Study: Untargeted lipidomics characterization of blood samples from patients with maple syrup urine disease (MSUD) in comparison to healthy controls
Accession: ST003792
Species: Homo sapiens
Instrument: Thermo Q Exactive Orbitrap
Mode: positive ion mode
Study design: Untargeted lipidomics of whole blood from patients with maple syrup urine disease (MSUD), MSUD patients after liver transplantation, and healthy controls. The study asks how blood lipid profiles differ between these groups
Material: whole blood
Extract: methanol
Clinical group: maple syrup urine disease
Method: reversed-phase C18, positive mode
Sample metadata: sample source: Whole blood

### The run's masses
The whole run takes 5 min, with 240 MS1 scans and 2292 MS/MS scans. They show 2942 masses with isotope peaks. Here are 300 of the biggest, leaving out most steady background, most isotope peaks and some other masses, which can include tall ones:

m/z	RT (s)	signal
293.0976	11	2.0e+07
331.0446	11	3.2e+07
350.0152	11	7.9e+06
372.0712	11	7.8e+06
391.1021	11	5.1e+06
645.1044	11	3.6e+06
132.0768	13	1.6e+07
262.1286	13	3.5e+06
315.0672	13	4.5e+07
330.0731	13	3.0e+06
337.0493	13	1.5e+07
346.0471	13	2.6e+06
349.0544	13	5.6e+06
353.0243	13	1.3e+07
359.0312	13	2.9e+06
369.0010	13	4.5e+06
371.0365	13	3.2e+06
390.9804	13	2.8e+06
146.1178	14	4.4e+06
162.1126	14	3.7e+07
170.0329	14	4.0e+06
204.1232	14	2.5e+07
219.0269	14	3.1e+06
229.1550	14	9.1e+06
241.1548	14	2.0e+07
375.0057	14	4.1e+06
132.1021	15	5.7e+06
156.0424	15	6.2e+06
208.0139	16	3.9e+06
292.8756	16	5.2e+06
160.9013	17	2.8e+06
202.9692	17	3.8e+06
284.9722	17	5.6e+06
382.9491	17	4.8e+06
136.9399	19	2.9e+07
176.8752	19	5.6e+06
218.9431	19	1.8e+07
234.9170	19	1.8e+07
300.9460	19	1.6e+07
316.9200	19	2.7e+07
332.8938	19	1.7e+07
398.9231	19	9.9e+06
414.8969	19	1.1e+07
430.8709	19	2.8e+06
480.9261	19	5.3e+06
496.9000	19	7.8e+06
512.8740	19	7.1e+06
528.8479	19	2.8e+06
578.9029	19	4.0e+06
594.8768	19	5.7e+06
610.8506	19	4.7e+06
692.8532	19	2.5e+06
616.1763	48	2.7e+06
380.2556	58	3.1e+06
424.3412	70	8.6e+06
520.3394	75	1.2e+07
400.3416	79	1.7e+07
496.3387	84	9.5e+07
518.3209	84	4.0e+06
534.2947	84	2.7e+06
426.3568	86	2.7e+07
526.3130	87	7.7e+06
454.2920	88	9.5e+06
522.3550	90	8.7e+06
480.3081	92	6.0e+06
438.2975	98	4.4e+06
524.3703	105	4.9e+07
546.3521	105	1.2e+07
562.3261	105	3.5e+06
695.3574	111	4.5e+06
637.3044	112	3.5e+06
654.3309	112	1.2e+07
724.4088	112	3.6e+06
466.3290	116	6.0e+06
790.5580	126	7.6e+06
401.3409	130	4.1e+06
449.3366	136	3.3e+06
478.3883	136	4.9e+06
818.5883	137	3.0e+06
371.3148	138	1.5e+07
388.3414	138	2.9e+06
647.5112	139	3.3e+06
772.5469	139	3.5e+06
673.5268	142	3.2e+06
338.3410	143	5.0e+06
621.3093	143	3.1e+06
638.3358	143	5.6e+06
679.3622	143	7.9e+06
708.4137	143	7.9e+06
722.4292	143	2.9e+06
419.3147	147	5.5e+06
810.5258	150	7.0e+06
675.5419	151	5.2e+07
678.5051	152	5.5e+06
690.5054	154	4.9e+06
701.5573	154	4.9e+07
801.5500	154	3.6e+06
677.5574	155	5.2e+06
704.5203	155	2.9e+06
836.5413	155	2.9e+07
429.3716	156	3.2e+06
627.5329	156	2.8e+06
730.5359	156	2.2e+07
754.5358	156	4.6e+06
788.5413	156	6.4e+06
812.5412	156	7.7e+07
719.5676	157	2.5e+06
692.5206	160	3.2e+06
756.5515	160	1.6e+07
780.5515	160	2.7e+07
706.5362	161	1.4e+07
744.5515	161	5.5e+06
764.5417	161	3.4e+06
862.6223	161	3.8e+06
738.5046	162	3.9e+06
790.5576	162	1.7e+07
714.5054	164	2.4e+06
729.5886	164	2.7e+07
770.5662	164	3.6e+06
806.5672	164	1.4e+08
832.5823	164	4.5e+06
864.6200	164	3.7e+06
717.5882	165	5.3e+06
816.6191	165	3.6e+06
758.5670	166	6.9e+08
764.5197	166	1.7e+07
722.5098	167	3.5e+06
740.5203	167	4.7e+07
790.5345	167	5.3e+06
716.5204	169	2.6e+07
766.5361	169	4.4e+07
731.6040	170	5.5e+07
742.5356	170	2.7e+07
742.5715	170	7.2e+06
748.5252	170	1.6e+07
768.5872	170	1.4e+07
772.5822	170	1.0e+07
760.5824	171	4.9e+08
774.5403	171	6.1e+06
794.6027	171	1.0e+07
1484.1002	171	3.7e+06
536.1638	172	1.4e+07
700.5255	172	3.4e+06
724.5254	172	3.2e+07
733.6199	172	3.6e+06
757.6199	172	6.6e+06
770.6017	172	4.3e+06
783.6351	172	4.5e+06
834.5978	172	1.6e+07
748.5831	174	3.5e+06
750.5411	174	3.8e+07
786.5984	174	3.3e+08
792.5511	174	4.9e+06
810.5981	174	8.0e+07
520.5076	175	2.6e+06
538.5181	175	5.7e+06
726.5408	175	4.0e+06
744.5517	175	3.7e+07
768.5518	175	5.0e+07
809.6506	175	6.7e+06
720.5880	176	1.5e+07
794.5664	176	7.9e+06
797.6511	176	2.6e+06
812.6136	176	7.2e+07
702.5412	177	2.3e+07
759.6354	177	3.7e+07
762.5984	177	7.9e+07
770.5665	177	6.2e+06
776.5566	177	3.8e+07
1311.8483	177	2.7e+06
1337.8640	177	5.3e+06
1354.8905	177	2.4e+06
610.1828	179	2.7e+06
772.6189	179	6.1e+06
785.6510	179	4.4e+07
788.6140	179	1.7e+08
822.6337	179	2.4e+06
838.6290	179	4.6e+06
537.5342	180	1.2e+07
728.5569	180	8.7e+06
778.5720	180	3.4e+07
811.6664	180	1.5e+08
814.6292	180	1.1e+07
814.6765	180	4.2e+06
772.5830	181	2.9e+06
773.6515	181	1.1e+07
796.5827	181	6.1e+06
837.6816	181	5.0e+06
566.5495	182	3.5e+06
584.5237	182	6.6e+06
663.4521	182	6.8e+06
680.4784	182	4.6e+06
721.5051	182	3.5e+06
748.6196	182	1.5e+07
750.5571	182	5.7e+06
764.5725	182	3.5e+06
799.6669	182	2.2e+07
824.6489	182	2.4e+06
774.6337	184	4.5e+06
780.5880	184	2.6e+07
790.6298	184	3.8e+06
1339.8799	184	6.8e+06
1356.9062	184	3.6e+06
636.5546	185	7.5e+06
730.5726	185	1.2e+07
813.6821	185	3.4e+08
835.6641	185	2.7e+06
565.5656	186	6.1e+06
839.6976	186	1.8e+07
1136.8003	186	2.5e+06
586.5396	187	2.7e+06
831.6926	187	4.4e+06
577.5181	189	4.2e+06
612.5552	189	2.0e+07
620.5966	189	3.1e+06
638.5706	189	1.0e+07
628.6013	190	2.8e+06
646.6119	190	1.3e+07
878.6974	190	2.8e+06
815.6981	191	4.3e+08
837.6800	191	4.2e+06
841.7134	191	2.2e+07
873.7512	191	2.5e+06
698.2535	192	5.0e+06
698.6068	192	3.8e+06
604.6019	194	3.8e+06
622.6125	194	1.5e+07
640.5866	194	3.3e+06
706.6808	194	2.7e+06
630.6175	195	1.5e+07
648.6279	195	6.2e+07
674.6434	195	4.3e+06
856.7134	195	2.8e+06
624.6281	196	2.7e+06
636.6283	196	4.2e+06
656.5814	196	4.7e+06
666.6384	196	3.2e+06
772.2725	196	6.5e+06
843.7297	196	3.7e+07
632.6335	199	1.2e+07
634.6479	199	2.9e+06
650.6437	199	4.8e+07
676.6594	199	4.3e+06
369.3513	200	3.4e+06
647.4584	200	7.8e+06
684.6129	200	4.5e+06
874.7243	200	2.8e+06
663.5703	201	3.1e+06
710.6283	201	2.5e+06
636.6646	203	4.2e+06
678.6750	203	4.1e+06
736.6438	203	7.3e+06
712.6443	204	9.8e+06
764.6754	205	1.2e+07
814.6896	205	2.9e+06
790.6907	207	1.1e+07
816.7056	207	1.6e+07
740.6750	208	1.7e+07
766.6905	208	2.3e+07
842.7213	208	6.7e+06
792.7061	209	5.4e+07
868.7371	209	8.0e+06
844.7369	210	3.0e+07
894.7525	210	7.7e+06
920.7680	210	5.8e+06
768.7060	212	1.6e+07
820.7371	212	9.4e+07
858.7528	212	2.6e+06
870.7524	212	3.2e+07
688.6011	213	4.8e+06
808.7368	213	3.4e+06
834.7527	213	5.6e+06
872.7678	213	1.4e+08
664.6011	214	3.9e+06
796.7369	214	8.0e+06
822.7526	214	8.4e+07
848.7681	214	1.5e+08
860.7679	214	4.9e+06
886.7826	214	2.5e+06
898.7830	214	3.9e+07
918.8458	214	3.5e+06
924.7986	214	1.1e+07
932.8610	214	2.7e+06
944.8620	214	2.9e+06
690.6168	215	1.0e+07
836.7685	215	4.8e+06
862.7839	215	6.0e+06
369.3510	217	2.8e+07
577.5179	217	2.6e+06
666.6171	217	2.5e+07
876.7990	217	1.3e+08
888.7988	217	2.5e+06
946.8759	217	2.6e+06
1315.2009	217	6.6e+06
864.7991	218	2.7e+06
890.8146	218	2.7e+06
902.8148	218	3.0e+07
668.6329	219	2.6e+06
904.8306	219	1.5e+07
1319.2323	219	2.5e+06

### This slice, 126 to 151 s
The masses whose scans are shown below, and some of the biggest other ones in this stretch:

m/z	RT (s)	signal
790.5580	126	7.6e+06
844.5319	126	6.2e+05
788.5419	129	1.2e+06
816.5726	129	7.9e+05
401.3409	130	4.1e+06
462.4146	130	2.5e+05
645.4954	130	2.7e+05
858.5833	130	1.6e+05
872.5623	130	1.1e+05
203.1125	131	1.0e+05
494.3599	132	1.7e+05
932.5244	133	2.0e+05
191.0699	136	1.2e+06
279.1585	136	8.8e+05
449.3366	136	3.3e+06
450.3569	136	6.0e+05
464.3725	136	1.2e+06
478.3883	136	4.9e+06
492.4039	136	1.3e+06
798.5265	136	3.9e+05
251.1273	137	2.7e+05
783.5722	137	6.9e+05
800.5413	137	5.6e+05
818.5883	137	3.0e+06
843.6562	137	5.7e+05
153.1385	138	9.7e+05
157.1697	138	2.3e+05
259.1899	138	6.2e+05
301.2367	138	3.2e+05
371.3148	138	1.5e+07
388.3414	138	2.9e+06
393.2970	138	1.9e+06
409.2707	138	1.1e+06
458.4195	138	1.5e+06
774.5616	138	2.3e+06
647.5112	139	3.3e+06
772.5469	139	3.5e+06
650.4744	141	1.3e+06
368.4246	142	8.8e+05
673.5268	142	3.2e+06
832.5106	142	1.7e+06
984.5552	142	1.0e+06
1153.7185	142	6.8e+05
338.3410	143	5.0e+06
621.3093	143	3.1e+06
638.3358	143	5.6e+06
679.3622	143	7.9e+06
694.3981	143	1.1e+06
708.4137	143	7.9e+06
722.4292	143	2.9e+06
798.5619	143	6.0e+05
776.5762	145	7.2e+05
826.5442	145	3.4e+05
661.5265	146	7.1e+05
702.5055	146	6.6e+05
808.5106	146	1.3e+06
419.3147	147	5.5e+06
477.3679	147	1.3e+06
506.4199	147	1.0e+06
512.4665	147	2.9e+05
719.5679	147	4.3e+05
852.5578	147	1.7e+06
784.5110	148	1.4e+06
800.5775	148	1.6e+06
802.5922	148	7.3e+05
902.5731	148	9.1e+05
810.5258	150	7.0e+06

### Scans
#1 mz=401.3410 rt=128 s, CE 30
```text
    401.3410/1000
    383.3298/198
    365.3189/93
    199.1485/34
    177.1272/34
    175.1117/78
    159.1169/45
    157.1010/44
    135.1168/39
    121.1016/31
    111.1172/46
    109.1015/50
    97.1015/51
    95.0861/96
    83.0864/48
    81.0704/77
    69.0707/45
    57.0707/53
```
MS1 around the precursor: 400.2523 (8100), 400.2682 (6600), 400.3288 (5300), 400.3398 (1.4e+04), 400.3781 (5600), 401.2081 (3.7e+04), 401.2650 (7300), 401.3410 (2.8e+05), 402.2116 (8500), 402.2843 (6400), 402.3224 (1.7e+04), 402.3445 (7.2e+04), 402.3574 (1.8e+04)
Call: The ion is C27H45O2+. (p = 1.00). Likely class: Steroids and steroid derivatives.
Annotated peaks: 401.3410 C27H45O2+ precursor; 199.1485 C15H19+; 175.1117 C12H15O+; 159.1169 C12H15+; 157.1010 C12H13+; 135.1168 C10H15+; 121.1016 C9H13+; 111.1172 C8H15+; 109.1015 C8H13+; 97.1015 C7H13+; 95.0861 C7H11+; 83.0864 C6H11+; 81.0704 C6H9+; 69.0707 C5H9+; 57.0707 C4H9+
Structure candidates, most likely first: alfacalcidol, C=C1C(=CC=C2CCCC3(C)C2CCC3C(C)CCCC(C)C)CC(O)CC1O as [M+H]+ 0.25; 7-Oxocholesterol, CC(C)CCCC(C)C1CCC2C3C(=O)C=C4CC(O)CCC4(C)C3CCC12C as [M+H]+ 0.13; cholesta-5,7-dien-3beta,25-diol, CC(CCCC(C)(C)O)C1CCC2C3=CC=C4CC(O)CCC4(C)C3CCC21C as [M+H]+ 0.06; cholestan-6-oxo-3,5-diol (LMST01010126), CC(C)CCCC(C)C1CCC2C3CC(=O)C4(O)CC(O)CCC4(C)C3CCC12C as [M+H-H2O]+ 0.05; not listed 0.51

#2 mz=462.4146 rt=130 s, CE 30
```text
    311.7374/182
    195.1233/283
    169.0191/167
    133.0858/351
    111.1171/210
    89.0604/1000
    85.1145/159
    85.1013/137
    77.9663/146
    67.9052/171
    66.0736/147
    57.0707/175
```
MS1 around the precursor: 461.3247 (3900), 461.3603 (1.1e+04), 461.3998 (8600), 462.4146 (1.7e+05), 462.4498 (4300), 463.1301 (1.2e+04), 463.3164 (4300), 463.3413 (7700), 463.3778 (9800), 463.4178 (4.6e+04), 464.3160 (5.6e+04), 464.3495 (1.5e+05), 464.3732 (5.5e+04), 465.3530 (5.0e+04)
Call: Tentatively 2-[2-[2-(2-octadec-9-enoxyethoxy)ethoxy]ethoxy]ethanol, CCCCCCCCC=CCCCCCCCCOCCOCCOCCOCCO or a related isomer (C26H52O5, [M+NH4]+). (p = 0.60).
Annotated peaks: 195.1233 C8H19O5+; 111.1171 C8H15+; 85.1013 C6H13+; 57.0707 C4H9+

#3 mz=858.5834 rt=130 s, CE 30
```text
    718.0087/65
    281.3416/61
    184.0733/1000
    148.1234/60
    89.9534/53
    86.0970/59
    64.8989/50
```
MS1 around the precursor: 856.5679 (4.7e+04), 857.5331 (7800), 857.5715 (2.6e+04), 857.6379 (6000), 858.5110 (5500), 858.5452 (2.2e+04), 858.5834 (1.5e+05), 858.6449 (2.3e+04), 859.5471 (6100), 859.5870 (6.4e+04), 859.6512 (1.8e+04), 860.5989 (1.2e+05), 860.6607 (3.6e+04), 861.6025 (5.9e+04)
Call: Likely formula C46H84NO11P ([M+H]+, ion C46H85NO11P+). (p = 0.75).
Annotated peaks: 184.0733 C5H15NO4P+; 86.0970 C5H12N+

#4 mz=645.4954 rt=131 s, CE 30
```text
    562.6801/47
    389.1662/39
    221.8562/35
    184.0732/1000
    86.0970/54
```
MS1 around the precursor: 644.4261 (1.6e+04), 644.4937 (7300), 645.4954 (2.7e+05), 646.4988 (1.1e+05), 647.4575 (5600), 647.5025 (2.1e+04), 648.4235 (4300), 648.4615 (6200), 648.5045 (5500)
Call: [M+H]+ of SM 30:2;O2, C35H69N2O6P (rule-based lipid annotation).
Annotated peaks: 86.0970 C5H12N+

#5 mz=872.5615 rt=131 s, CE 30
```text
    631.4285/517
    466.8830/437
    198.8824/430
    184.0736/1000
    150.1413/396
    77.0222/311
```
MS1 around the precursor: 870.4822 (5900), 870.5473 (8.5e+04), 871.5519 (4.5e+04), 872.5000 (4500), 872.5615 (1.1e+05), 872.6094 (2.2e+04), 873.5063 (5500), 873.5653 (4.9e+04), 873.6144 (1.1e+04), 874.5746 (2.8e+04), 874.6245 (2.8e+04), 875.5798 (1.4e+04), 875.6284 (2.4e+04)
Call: Tentative composition C46H83NO12P+. A better scan would help confirm this.

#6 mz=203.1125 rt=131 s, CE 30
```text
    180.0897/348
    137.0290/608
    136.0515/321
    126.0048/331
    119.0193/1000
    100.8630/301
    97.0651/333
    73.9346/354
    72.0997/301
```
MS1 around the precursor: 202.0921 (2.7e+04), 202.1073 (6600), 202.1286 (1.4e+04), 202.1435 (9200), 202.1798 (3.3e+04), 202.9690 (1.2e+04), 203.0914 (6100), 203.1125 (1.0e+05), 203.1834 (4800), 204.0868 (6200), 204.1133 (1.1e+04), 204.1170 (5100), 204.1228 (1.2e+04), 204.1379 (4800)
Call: Reads as magnesium adduct ion (MgC8H19O4+). A better scan would help confirm this. (p = 0.78)

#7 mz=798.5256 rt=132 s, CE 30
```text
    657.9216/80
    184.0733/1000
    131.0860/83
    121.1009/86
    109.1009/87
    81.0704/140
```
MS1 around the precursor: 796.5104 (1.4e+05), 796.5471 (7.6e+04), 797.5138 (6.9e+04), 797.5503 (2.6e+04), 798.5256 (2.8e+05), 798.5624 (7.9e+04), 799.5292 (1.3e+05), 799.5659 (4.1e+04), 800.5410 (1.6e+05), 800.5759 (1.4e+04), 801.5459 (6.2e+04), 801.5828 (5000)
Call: Tentative composition C43H77NO10P+. (p = 0.59).
Annotated peaks: 184.0733 C5H15NO4P+; 131.0860 C10H11+; 121.1009 C9H13+; 109.1009 C8H13+; 81.0704 C6H9+

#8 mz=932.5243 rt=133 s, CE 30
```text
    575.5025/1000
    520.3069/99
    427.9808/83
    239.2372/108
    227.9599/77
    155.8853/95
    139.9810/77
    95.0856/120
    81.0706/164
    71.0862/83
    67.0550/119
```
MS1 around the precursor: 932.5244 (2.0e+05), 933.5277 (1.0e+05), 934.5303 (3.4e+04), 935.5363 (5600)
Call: Tentative composition C43H84NO16P2+.

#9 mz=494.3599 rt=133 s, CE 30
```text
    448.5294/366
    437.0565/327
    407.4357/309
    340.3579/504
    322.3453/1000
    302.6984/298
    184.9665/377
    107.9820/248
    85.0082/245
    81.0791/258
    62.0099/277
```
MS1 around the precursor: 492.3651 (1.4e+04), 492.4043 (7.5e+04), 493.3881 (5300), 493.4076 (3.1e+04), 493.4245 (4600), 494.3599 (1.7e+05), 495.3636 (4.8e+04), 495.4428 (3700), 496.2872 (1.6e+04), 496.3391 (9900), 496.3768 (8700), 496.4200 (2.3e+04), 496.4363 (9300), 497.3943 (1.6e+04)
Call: The ion is C25H53NO6P+. A better scan would help confirm this. Much of the strong signal is not assigned to this ion.

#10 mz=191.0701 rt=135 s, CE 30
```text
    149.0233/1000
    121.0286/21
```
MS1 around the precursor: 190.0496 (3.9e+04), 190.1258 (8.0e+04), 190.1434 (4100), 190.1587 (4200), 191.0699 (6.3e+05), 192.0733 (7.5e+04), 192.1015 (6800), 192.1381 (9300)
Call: The ion is C11H11O3+. (p = 0.99).
Annotated peaks: 149.0233 C8H5O3+ (loss of C3H6)
Structure candidates for C11H12O4 [M+H-H2O]+, most likely first: 2-propoxycarbonylbenzoic acid, CCCOC(=O)c1ccccc1C(=O)O 0.40; not listed 0.60

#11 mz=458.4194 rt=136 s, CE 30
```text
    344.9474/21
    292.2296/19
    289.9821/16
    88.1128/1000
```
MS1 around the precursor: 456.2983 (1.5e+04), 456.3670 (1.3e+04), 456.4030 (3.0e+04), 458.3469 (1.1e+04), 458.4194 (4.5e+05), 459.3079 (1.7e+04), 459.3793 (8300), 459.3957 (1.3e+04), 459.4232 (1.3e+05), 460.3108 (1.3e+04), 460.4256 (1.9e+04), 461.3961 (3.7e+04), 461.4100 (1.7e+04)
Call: The ion is C27H56NO4+. (p = 0.91).
Annotated peaks: 88.1128 C5H14N+

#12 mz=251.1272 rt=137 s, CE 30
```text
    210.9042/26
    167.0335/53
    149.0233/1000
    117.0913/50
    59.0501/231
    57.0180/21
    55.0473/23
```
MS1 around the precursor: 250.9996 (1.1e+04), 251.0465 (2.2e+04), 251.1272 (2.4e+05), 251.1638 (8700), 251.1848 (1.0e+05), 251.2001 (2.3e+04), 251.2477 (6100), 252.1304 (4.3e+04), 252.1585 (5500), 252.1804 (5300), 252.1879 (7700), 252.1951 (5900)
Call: Likely formula C14H18O4 ([M+H]+, ion C14H19O4+). (p = 0.98).
Annotated peaks: 149.0233 C8H5O3+; 117.0913 C6H13O2+; 59.0501 C3H7O+
Structure candidates for C14H18O4 [M+H]+, most likely first: Diisopropyl phthalate, CC(C)OC(=O)c1ccccc1C(=O)OC(C)C 0.17; Dipropyl phthalate, CCCOC(=O)c1ccccc1C(=O)OCCC 0.07; not listed 0.76

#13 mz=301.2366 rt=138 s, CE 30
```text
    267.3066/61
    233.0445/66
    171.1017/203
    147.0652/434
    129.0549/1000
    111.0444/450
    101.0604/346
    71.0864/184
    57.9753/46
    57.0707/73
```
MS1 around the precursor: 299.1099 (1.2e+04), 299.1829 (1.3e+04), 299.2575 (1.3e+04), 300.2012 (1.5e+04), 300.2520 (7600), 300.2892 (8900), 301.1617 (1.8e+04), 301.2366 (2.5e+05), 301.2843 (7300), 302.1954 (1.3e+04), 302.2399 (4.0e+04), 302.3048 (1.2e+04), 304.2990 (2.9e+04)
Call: Likely formula C17H32O4 ([M+H]+, ion C17H33O4+). (p = 0.99).
Annotated peaks: 171.1017 C9H15O3+; 147.0652 C6H11O4+; 129.0549 C6H9O3+; 111.0444 C6H7O2+; 101.0604 C5H9O2+; 71.0864 C5H11+; 57.0707 C4H9+
Structure candidates for C17H32O4 [M+H]+, most likely first: 6-O-octan-2-yl 1-O-propyl hexanedioate, CCCCCCC(C)OC(=O)CCCCC(=O)OCCC 0.09; 6-O-(2-ethylhexyl) 1-O-propyl hexanedioate, CCCCC(CC)COC(=O)CCCCC(=O)OCCC 0.08; 6-O-octyl 1-O-propyl hexanedioate, CCCCCCCCOC(=O)CCCCC(=O)OCCC 0.05; not listed 0.78

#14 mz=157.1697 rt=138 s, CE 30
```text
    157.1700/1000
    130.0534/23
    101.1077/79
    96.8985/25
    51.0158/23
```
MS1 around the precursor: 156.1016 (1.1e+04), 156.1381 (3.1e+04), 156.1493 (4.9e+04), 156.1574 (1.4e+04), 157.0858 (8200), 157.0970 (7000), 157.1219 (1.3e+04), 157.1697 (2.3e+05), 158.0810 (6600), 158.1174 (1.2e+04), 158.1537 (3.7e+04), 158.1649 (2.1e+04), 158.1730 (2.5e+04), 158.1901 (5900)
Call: The ion is C9H21N2+. (p = 0.96).
Annotated peaks: 157.1700 C9H21N2+ precursor; 101.1077 C5H13N2+ (loss of C4H8)

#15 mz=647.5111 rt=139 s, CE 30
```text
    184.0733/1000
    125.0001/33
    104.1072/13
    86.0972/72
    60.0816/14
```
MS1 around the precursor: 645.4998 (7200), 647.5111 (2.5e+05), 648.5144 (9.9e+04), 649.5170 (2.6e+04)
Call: SM 30:1;O2, C35H71N2O6P, [M+H]+; sphingomyelin by its class-specific fragments.
Annotated peaks: 184.0733 C5H15NO4P+; 86.0972 C5H12N+

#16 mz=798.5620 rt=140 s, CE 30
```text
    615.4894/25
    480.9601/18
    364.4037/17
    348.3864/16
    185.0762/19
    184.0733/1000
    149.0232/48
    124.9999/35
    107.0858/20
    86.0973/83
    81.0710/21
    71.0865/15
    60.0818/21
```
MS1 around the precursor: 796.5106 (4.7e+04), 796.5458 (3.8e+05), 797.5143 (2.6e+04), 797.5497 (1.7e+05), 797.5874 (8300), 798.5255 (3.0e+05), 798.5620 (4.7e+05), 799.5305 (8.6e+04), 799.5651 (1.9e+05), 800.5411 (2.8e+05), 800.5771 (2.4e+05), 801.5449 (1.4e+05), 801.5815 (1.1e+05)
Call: The ion is C42H82NNaO9P+. This ion alone may not settle the call. (p = 0.95).
Annotated peaks: 149.0232 C8H5O3+; 86.0973 C5H12N+

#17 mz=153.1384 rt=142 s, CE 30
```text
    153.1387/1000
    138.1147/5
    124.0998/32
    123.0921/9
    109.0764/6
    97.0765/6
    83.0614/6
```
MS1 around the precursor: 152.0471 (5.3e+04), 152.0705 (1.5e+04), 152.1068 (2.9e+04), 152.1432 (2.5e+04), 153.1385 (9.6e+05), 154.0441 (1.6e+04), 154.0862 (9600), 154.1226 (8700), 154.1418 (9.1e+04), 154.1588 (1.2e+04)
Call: The ion is C9H17N2+. (p = 0.96).
Annotated peaks: 153.1387 C9H17N2+ precursor; 123.0921 C7H11N2+ (loss of C2H6); 109.0764 C6H9N2+ (loss of C3H8); 97.0765 C5H9N2+ (loss of C4H8); 83.0614 C4H7N2+ (loss of C5H10)

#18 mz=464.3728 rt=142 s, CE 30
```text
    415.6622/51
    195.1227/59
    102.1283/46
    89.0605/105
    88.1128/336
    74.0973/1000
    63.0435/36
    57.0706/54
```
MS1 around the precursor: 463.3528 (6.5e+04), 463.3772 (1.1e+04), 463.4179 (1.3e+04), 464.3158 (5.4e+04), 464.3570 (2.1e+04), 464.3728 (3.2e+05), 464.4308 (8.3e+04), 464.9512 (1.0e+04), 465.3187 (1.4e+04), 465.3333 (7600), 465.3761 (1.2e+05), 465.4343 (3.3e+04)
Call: The ion is C28H50NO4+. (p = 0.96).
Annotated peaks: 102.1283 C6H16N+; 88.1128 C5H14N+; 74.0973 C4H12N+; 57.0706 C4H9+

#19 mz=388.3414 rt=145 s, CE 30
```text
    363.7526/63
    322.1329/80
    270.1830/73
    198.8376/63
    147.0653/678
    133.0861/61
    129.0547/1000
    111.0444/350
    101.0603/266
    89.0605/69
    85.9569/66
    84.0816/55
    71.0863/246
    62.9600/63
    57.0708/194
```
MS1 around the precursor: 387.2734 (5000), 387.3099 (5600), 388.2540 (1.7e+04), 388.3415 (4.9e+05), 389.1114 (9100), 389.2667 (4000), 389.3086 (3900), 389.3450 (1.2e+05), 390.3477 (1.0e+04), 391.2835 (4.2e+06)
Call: The ion is C22H46NO4+. (p = 1.00).
Annotated peaks: 147.0653 C6H11O4+; 129.0547 C6H9O3+; 111.0444 C6H7O2+; 101.0603 C5H9O2+; 71.0863 C5H11+; 57.0708 C4H9+

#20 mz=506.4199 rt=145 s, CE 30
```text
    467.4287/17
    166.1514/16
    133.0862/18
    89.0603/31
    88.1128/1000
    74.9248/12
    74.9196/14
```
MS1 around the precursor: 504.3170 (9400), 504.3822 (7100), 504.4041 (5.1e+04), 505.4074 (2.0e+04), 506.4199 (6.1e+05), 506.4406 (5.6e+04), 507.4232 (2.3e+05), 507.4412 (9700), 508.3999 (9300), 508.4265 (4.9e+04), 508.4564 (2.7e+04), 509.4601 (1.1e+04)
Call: Ion C31H56NO4+; neutral C31H55NO4, RDBE 5; structure open.
Annotated peaks: 88.1128 C5H14N+

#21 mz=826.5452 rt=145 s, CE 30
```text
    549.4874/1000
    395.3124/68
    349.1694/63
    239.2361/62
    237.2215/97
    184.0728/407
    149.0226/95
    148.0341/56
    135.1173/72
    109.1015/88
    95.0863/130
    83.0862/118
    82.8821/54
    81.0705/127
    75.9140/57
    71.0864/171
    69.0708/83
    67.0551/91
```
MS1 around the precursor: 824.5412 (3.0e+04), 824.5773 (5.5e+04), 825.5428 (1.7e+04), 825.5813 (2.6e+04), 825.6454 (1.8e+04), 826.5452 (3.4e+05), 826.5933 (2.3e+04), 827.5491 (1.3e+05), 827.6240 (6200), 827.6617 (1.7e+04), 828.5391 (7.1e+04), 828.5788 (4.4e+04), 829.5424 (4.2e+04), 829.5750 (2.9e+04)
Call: Tentative composition C45H79NO10P+. What was isolated is the M+2 isotope of that ion.

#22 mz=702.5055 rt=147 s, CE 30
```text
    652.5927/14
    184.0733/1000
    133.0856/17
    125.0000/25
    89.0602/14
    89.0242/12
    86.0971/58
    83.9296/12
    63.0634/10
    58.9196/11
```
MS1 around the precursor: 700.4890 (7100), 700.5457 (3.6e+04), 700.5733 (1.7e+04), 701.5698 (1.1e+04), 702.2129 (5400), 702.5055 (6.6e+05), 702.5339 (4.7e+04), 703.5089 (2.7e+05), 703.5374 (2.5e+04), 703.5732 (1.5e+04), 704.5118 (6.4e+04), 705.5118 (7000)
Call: Level 3: PC 30:2 | C38H72NO8P | [M+H]+.
Annotated peaks: 184.0733 C5H15NO4P+; 86.0971 C5H12N+

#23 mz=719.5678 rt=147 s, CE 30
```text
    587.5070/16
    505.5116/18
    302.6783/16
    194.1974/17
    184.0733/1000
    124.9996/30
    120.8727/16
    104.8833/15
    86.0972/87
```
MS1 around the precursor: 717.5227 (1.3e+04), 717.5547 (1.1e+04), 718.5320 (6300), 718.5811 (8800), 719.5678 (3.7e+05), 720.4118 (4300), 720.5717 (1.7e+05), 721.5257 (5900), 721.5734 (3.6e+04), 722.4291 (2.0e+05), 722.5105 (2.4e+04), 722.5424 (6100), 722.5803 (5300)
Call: Likely formula C39H79N2O7P ([M+H]+, ion C39H80N2O7P+). (p = 0.91).
Annotated peaks: 184.0733 C5H15NO4P+; 86.0972 C5H12N+

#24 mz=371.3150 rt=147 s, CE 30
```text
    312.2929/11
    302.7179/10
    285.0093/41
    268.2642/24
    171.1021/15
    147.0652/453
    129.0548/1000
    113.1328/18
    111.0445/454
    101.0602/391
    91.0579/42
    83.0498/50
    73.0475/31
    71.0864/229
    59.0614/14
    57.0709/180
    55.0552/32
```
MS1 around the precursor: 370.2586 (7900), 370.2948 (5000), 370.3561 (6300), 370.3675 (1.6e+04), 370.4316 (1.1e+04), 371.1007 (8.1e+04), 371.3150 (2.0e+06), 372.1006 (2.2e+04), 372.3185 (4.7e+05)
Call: Appears at about the same time as scan 19, and together they fit one molecule, C22H42O4, as [M+NH4]+ there and [M+H]+ here. C22H42O4, seen as [M+H]+. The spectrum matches Di(2-ethylhexyl) adipate, CCC(CCCC)COC(=O)CCCCC(=O)OCC(CC)CCCC (MSI level 2).
Annotated peaks: 147.0652 C6H11O4+; 129.0548 C6H9O3+; 111.0445 C6H7O2+; 101.0602 C5H9O2+; 83.0498 C5H7O+; 71.0864 C5H11+; 57.0709 C4H9+; 55.0552 C4H7+

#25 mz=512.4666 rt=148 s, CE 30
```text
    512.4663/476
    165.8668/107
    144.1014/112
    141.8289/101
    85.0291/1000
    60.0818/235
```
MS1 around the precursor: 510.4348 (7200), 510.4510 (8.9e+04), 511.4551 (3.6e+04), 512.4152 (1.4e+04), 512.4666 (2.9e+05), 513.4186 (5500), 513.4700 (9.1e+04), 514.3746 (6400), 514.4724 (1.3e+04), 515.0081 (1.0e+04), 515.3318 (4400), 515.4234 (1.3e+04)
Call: The ion is C31H62NO4+. (p = 0.91). Likely class: Fatty Acyls.
Annotated peaks: 512.4663 C31H62NO4+ precursor; 85.0291 C4H5O2+; 60.0818 C3H10N+

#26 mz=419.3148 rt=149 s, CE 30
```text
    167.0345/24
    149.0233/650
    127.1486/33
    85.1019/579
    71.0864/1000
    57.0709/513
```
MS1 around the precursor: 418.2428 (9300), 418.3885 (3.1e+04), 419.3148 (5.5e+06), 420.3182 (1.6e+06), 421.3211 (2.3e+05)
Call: Unknown.

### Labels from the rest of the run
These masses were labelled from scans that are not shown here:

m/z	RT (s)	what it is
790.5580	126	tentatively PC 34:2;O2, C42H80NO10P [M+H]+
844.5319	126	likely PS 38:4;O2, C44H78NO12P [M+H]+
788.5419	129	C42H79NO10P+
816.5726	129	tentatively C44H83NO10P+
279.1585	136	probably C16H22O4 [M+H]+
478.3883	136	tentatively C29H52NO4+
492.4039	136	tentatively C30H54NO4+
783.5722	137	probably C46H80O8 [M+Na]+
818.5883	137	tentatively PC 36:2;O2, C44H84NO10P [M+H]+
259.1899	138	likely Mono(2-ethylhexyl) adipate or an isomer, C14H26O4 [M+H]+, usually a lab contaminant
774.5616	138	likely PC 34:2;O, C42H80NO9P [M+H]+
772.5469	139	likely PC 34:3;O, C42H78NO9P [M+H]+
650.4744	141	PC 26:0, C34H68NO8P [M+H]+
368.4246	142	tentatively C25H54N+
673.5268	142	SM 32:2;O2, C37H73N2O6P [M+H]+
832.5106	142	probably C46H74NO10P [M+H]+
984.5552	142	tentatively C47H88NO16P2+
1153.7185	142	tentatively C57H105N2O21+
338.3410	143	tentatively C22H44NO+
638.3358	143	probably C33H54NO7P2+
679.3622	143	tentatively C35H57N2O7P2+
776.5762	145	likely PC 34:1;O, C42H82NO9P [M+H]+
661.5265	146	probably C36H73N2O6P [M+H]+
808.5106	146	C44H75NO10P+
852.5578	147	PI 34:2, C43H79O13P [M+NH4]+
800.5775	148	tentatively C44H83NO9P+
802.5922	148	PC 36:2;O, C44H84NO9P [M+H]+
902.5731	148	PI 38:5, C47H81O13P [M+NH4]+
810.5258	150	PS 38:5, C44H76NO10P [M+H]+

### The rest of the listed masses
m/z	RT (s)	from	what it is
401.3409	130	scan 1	C27H45O2+
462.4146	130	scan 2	tentatively 2-[2-[2-(2-octadec-9-enoxyethoxy)ethoxy]ethoxy]ethanol or an isomer, C26H52O5 [M+NH4]+, usually a lab contaminant
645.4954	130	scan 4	SM 30:2;O2, C35H69N2O6P [M+H]+
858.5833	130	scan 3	probably C46H84NO11P [M+H]+
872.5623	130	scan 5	tentatively C46H83NO12P+
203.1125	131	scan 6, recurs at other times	probably a magnesium adduct ion (perhaps background, or a peak's tail)
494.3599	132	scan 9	probably C25H53NO6P+ (the spectrum may be mixed)
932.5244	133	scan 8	tentatively C43H84NO16P2+
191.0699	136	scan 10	C11H11O3+
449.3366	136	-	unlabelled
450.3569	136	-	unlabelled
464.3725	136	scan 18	C28H50NO4+
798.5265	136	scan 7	tentatively C43H77NO10P+
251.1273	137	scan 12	probably C14H18O4 [M+H]+
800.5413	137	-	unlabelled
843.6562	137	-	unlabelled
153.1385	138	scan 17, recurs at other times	C9H17N2+ (perhaps background, or a peak's tail)
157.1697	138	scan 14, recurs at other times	C9H21N2+ (perhaps background, or a peak's tail)
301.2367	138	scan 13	probably C17H32O4 [M+H]+
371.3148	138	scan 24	putatively Di(2-ethylhexyl) adipate, C22H42O4 [M+H]+, usually a lab contaminant
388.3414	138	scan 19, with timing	probably [M+NH4]+ of the molecule that gives 371.3148 (putatively Di(2-ethylhexyl) adipate), usually a lab contaminant
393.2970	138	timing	probably [M+Na]+ of the molecule that gives 371.3148 (putatively Di(2-ethylhexyl) adipate), usually a lab contaminant
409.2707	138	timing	probably [M+K]+ of the molecule that gives 371.3148 (putatively Di(2-ethylhexyl) adipate), usually a lab contaminant
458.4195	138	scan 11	C27H56NO4+
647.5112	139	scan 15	SM 30:1;O2, C35H71N2O6P [M+H]+
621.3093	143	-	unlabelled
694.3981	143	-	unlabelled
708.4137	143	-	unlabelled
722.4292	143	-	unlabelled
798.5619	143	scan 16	probably C42H82NNaO9P+
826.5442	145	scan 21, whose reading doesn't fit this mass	unlabelled
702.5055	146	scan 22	PC 30:2, C38H72NO8P [M+H]+
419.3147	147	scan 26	unlabelled
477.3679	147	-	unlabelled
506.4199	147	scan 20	C31H56NO4+
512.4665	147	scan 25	C31H62NO4+
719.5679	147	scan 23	probably C39H79N2O7P [M+H]+
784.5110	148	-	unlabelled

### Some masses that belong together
- At 138 s, 4 masses probably come from one molecule, putatively Di(2-ethylhexyl) adipate (C22H42O4), usually a lab contaminant: 371.3148 [M+H]+, 393.2970 [M+Na]+, 388.3414 [M+NH4]+ and 409.2707 [M+K]+.